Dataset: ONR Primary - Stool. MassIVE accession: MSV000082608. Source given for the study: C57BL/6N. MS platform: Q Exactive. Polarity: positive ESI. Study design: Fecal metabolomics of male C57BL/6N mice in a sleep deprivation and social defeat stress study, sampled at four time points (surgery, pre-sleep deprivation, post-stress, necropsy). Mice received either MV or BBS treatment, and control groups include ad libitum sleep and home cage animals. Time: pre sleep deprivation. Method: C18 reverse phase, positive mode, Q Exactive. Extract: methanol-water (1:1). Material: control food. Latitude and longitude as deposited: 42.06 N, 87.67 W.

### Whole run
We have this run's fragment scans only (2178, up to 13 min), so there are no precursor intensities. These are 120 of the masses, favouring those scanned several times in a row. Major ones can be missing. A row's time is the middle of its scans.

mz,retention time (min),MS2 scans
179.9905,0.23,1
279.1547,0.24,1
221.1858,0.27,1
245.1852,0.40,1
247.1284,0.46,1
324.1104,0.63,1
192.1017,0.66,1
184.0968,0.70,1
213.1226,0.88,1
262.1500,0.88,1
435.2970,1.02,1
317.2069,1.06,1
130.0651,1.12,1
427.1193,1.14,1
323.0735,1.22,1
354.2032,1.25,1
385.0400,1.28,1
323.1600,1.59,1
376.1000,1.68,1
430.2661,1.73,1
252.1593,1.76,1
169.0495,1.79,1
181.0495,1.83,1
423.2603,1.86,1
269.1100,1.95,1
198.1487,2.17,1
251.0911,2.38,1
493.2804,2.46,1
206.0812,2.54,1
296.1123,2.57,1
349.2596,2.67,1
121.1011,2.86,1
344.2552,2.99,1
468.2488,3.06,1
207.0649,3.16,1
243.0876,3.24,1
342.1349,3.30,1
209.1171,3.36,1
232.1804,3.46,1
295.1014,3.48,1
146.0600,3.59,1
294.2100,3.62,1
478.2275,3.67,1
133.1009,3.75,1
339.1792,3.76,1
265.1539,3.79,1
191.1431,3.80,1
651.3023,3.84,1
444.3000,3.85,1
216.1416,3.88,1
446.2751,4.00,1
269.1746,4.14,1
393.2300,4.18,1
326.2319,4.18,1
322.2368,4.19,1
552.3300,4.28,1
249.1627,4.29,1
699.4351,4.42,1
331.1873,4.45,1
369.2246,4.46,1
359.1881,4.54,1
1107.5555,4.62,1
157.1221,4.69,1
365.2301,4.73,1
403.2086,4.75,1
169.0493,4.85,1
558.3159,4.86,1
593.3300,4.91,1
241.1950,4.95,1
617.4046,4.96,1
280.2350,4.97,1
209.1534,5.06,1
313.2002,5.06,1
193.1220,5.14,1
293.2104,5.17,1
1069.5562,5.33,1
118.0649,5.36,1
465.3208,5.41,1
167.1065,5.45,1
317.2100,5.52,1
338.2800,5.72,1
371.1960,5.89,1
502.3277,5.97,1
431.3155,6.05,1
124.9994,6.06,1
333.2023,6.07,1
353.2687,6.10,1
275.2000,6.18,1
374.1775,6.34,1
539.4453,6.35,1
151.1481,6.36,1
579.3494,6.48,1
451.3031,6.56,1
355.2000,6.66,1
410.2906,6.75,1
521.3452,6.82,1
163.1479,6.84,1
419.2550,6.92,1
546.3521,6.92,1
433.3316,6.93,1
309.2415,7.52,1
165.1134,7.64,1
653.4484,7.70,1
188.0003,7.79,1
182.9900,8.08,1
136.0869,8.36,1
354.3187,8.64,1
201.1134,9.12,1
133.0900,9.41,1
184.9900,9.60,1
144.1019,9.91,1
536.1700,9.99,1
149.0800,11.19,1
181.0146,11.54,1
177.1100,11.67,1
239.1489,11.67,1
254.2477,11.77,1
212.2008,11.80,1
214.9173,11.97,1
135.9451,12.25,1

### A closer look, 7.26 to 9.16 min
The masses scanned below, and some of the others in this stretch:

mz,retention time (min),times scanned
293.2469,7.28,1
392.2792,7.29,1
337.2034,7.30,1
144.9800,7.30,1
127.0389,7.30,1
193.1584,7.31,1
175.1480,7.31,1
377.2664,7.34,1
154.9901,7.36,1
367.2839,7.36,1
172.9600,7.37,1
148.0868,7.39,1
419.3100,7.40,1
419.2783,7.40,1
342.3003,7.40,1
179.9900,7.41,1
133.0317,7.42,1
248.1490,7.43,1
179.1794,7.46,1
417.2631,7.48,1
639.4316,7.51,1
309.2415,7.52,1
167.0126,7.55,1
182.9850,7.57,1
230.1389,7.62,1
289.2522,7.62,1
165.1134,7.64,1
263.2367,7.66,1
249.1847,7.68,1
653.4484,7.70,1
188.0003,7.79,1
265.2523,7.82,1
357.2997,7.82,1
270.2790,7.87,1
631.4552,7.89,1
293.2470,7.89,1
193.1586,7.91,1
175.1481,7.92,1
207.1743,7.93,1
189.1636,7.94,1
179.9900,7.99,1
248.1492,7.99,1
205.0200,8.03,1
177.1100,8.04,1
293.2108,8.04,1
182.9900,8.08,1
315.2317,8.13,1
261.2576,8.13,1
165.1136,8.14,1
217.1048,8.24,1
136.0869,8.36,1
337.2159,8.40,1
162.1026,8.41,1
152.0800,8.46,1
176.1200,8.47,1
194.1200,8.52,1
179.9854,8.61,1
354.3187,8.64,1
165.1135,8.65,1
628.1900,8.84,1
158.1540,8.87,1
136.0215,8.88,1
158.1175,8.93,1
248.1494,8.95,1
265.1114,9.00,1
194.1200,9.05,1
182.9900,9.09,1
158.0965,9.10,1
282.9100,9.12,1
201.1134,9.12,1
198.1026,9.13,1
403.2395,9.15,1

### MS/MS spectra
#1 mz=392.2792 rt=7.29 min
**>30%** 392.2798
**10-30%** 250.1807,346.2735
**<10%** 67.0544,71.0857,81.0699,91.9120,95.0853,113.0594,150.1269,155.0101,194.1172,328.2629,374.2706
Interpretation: Composition C23H38NO4+; not identified further.
Fragment ions:
- 392.2798 C23H38NO4+ precursor
- 346.2735 C22H36NO2+ loss of CH2O2
- 328.2629 C22H34NO+ loss of CH2O2 + H2O
- 250.1807 C15H24NO2+
- 194.1172 C11H16NO2+
- 150.1269 C10H16N+
- 113.0594 C6H9O2+
- 95.0853 C7H11+
- 81.0699 C6H9+
- 71.0857 C5H11+
- 67.0544 C5H7+

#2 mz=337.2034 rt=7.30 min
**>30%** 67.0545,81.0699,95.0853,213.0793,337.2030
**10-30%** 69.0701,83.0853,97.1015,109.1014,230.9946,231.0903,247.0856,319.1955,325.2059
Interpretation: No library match. Candidate ion formulas, none certain: C19H30ClN2O+ 0.34; C18H30N2O2P+ 0.18; C16H33O5S+ 0.08. Small ions: 109.1014 C8H13+, 97.1015 C7H13+, 95.0853 C7H11+, 83.0853 C6H11+, 81.0699 C6H9+, 69.0701 C5H9+, 67.0545 C5H7+.

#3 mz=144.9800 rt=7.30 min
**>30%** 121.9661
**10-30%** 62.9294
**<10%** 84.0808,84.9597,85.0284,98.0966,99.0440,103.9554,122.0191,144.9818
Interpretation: Reads as inorganic or metal-containing ion.

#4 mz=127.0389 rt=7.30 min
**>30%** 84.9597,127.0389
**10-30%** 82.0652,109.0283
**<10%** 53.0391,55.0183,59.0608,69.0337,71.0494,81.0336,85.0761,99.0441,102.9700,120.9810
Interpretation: Composition C6H7O3+; not identified further.

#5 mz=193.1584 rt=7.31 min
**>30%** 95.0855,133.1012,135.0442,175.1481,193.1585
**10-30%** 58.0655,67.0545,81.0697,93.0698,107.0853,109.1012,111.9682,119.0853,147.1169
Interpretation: Ion C13H21O+, likely [M+H]+ of C13H20O; structure open.
Fragment ions:
- 193.1585 C13H21O+ precursor
- 175.1481 C13H19+ loss of H2O
- 147.1169 C11H15+ loss of C2H6O
- 133.1012 C10H13+ loss of C3H8O
- 119.0853 C9H11+ loss of C4H10O
- 109.1012 C8H13+ loss of C5H8O
- 107.0853 C8H11+ loss of C5H10O
- 95.0855 C7H11+ loss of C6H10O
- 93.0698 C7H9+
- 81.0697 C6H9+
- 67.0545 C5H7+

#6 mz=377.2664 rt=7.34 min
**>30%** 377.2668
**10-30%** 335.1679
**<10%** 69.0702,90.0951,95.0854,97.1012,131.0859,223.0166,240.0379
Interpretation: Composition C21H38NaO4+; not identified further. Another ion of the same compound would help confirm this.

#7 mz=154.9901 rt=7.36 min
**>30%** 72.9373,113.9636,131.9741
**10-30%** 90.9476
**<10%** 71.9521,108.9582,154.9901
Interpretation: Reads as inorganic or metal-containing ion.

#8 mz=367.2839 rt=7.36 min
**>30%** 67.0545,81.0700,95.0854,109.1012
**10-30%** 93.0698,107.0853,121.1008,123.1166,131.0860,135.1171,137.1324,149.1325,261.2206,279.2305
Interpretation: Composition C22H39O4+; not identified further.
Fragment ions:
- 261.2206 C18H29O+
- 149.1325 C11H17+
- 137.1324 C10H17+
- 135.1171 C10H15+
- 131.0860 C10H11+
- 123.1166 C9H15+
- 121.1008 C9H13+
- 109.1012 C8H13+
- 107.0853 C8H11+
- 95.0854 C7H11+
- 93.0698 C7H9+
- 81.0700 C6H9+
- 67.0545 C5H7+

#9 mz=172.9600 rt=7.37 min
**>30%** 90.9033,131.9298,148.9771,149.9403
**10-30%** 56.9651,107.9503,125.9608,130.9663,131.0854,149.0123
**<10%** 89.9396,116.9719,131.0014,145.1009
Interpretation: Reads as inorganic or metal-containing ion.

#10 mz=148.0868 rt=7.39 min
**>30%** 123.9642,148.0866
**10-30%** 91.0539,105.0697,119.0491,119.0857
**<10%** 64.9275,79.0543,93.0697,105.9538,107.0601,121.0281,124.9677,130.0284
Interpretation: Ion C8H10N3+, likely [M+H]+ of C8H9N3; structure open.

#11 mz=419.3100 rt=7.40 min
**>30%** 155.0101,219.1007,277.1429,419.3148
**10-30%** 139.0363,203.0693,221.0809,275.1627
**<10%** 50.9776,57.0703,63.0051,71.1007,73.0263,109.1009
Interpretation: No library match. No formula scored well. Small ions: 109.1009 C8H13+, 57.0703 C4H9+.

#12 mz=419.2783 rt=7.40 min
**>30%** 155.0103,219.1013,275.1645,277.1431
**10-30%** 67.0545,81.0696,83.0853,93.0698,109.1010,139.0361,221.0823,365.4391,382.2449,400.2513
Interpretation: Best ion formula, uncertain: C25H39O5+.
Fragment ions:
- 277.1431 C16H21O4+
- 275.1645 C17H23O3+
- 219.1013 C13H15O3+
- 109.1010 C8H13+
- 93.0698 C7H9+
- 83.0853 C6H11+
- 81.0696 C6H9+
- 67.0545 C5H7+

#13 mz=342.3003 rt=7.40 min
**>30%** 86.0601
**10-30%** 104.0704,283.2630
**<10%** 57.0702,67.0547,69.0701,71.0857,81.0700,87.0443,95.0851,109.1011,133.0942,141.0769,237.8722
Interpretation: Tentatively GABA-C16:0, CCCCCCCCCCCCCCCC(=O)NCCCC(=O)O or a related isomer (C20H39NO3, [M+H]+).
Fragment ions:
- 283.2630 C18H35O2+ loss of C2H5NO
- 109.1011 C8H13+
- 104.0704 C4H10NO2+
- 95.0851 C7H11+
- 87.0443 C4H7O2+
- 86.0601 C4H8NO+
- 81.0700 C6H9+
- 71.0857 C5H11+
- 57.0702 C4H9+

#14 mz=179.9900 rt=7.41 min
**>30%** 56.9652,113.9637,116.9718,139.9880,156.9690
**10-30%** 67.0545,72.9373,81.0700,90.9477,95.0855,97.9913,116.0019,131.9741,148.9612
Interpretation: Reads as inorganic or metal-containing ion.

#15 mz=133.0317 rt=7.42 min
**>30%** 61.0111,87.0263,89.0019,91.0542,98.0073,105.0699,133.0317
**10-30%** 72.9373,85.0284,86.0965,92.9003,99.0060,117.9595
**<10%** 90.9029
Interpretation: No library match. No formula scored well. Losses from the precursor: CH2O2 to 87.0263, CH4S to 85.0284. Small ions: 85.0284 C4H5O2+.

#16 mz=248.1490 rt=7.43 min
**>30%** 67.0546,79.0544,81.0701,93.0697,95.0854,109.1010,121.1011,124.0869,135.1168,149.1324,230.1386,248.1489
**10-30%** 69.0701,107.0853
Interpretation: Ion C11H22NO5+, likely [M+H]+ of C11H21NO5; structure open.
Fragment ions:
- 248.1489 C11H22NO5+ precursor
- 230.1386 C11H20NO4+ loss of H2O
- 135.1168 C10H15+
- 121.1011 C9H13+
- 109.1010 C8H13+
- 107.0853 C8H11+
- 95.0854 C7H11+
- 93.0697 C7H9+
- 81.0701 C6H9+
- 79.0544 C6H7+
- 69.0701 C5H9+
- 67.0546 C5H7+

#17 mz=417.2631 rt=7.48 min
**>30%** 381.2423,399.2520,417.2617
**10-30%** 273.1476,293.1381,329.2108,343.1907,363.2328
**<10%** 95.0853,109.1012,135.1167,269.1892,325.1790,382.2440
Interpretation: Composition C25H37O5+; not identified further.
Fragment ions:
- 417.2617 C25H37O5+ precursor
- 399.2520 C25H35O4+ loss of H2O
- 381.2423 C25H33O3+ loss of 2 H2O
- 363.2328 C25H31O2+ loss of 3 H2O
- 343.1907 C21H27O4+ loss of C4H10O
- 329.2108 C21H29O3+ loss of C4H8O2
- 293.1381 C16H21O5+
- 273.1476 C17H21O3+
- 269.1892 C19H25O+
- 135.1167 C10H15+
- 109.1012 C8H13+
- 95.0853 C7H11+

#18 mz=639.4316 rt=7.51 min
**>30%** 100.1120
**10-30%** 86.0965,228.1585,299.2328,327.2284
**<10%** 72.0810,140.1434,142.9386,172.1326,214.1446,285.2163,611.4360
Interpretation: Ion C33H59N4O8+, likely [M+H]+ of C33H58N4O8; structure open.
Fragment ions:
- 611.4360 C32H59N4O7+ loss of CO
- 327.2284 C17H31N2O4+
- 299.2328 C16H31N2O3+
- 285.2163 C15H29N2O3+
- 228.1585 C12H22NO3+
- 172.1326 C9H18NO2+
- 100.1120 C6H14N+
- 86.0965 C5H12N+
- 72.0810 C4H10N+

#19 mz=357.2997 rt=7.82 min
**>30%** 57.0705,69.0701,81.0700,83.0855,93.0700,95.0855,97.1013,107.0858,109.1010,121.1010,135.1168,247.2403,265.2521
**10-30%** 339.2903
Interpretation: [M+H]+ of MG 18:1, C21H40O4.
Fragment ions:
- 339.2903 C21H39O3+ loss of H2O
- 265.2521 C18H33O+ loss of C3H8O3
- 135.1168 C10H15+
- 121.1010 C9H13+
- 109.1010 C8H13+
- 107.0858 C8H11+
- 97.1013 C7H13+
- 95.0855 C7H11+
- 93.0700 C7H9+
- 83.0855 C6H11+
- 81.0700 C6H9+
- 69.0701 C5H9+
- 57.0705 C4H9+

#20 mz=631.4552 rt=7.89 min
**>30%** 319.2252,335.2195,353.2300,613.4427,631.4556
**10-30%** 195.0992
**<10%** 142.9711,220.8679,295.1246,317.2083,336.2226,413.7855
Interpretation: Ion C36H64NaO7+, likely [M+Na]+ of C36H64O7; structure open. Likely class: Fatty Acyls.
Fragment ions:
- 631.4556 C36H64NaO7+ precursor
- 613.4427 C36H62NaO6+ loss of H2O
- 353.2300 C18H34NaO5+
- 335.2195 C18H32NaO4+
- 319.2252 C18H32NaO3+
- 317.2083 C18H30NaO3+
- 195.0992 C9H16NaO3+

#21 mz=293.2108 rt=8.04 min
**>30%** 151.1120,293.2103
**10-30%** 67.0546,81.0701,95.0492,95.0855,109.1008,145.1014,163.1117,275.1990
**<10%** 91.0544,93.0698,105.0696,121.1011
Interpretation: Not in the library, but it fragments like FA 18:4 offset by +15.9949 = +O. (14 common, 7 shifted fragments) Likely C18H28O3, observed as [M+H]+. Treat the relationship as a lead only.
Fragment ions:
- 293.2103 C18H29O3+ precursor
- 163.1117 C11H15O+
- 151.1120 C10H15O+
- 145.1014 C11H13+
- 121.1011 C9H13+
- 109.1008 C8H13+
- 105.0696 C8H9+
- 95.0855 C7H11+
- 95.0492 C6H7O+
- 93.0698 C7H9+
- 91.0544 C7H7+
- 81.0701 C6H9+
- 67.0546 C5H7+

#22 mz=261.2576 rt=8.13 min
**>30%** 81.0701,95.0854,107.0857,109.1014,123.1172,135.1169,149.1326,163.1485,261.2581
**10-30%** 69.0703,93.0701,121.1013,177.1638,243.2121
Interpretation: Composition C19H33+; not identified further.
Fragment ions:
- 261.2581 C19H33+ precursor
- 177.1638 C13H21+ loss of C6H12
- 163.1485 C12H19+ loss of C7H14
- 149.1326 C11H17+
- 135.1169 C10H15+
- 123.1172 C9H15+
- 121.1013 C9H13+
- 109.1014 C8H13+
- 107.0857 C8H11+
- 95.0854 C7H11+
- 93.0701 C7H9+
- 81.0701 C6H9+
- 69.0703 C5H9+

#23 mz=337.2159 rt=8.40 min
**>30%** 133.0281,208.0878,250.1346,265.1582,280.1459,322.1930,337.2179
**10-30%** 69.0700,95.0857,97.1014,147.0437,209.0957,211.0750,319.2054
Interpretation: Composition C23H29O2+; not identified further.
Fragment ions:
- 337.2179 C23H29O2+ precursor
- 322.1930 C22H26O2+•
- 319.2054 C23H27O+ loss of H2O
- 280.1459 C19H20O2+•
- 265.1582 C19H21O+ loss of C4H8O
- 250.1346 C18H18O+•
- 211.0750 C14H11O2+
- 209.0957 C15H13O+
- 208.0878 C15H12O+•
- 147.0437 C9H7O2+
- 133.0281 C8H5O2+
- 97.1014 C7H13+
- 95.0857 C7H11+
- 69.0700 C5H9+

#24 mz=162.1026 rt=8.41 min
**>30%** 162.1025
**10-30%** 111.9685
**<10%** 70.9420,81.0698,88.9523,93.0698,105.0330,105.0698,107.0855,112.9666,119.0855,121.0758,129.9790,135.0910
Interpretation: Best ion formula, uncertain: C9H12N3+. This spectrum alone may not be enough to confirm it.

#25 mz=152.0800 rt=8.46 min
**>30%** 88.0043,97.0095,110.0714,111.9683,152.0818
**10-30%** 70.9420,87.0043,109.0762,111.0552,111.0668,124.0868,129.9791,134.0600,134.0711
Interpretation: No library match. No formula scored well. Small ions: 134.0711 C7H8N3+, 124.0868 C6H10N3+, 111.0668 C4H7N4+, 111.0552 C5H7N2O+, 110.0714 C5H8N3+. Often a marker: 110.0714 (histidine immonium); isomers are possible.

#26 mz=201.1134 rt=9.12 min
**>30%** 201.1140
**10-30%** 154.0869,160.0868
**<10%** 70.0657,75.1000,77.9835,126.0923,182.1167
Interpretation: Composition C11H13N4+; not identified further. A better scan would help confirm this.

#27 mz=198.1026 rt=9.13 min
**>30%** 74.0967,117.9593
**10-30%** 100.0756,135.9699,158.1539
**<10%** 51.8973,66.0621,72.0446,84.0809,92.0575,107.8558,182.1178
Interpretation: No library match. No formula scored well. Small ions: 84.0809 C5H10N+, 74.0967 C4H12N+.

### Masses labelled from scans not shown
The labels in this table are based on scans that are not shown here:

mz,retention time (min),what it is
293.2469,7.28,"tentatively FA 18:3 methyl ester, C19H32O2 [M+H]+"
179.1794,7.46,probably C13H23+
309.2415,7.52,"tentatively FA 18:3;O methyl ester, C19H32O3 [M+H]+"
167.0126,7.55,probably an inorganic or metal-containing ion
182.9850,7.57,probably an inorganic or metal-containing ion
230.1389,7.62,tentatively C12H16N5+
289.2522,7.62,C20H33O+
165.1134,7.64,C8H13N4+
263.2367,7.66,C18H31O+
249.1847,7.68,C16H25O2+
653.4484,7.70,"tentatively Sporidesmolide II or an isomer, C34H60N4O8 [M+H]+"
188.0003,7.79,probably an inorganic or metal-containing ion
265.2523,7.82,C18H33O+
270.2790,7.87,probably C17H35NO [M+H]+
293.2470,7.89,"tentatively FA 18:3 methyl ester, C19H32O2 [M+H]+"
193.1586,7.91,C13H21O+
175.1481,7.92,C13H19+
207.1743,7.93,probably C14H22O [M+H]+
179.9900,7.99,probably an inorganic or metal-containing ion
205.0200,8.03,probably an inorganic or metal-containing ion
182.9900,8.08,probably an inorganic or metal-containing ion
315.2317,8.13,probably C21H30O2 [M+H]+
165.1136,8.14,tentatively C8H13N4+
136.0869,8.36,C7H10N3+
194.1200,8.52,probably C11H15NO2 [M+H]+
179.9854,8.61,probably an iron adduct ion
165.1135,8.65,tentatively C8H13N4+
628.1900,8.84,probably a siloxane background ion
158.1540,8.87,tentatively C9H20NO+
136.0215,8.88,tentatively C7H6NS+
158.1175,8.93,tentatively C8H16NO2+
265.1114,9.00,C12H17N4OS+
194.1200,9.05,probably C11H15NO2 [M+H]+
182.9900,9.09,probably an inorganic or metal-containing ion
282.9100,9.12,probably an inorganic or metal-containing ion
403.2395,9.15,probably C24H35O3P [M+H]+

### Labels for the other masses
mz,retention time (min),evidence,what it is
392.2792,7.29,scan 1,C23H38NO4+
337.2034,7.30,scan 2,no label
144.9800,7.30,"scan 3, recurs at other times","probably an inorganic or metal-containing ion (perhaps background, or a peak's tail)"
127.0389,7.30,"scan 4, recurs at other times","probably C6H7O3+ (perhaps background, or a peak's tail)"
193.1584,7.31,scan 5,probably C13H20O [M+H]+
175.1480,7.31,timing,probably [M+H-H2O]+ of the molecule that gives 193.1584 (C13H20O)
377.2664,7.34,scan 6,probably C21H38NaO4+
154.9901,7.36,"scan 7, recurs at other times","probably an inorganic or metal-containing ion (perhaps background, or a peak's tail)"
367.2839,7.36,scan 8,C22H39O4+
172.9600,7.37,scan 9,probably an inorganic or metal-containing ion
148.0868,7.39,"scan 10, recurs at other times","probably C8H9N3 [M+H]+ (perhaps background, or a peak's tail)"
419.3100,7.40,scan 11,no label
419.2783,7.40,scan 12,tentatively C25H39O5+
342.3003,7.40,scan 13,"tentatively GABA-C16:0 or an isomer, C20H39NO3 [M+H]+"
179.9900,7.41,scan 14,probably an inorganic or metal-containing ion
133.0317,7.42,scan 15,no label
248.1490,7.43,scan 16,probably C11H21NO5 [M+H]+
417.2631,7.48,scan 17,C25H37O5+
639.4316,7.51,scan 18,probably C33H58N4O8 [M+H]+
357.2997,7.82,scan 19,"MG 18:1, C21H40O4 [M+H]+"
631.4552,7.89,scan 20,probably C36H64O7 [M+Na]+
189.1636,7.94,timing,probably [M+H-H2O]+ of the molecule that gives 207.1743 (C14H22O)
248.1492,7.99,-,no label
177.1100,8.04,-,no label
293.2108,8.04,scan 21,probably C18H28O3 [M+H]+
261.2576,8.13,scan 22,C19H33+
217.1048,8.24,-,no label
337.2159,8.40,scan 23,C23H29O2+
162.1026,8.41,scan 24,tentatively C9H12N3+
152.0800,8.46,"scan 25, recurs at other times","no label (perhaps background, or a peak's tail)"
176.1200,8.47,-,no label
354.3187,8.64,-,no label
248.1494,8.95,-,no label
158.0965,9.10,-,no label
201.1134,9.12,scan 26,probably C11H13N4+
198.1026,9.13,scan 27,no label

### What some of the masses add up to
- At 7.31 min, 2 masses probably come from one molecule, C13H20O: 193.1584 [M+H]+ and 175.1480 [M+H-H2O]+.
- At 7.93 min, 2 masses probably come from one molecule, C14H22O: 207.1743 [M+H]+ and 189.1636 [M+H-H2O]+.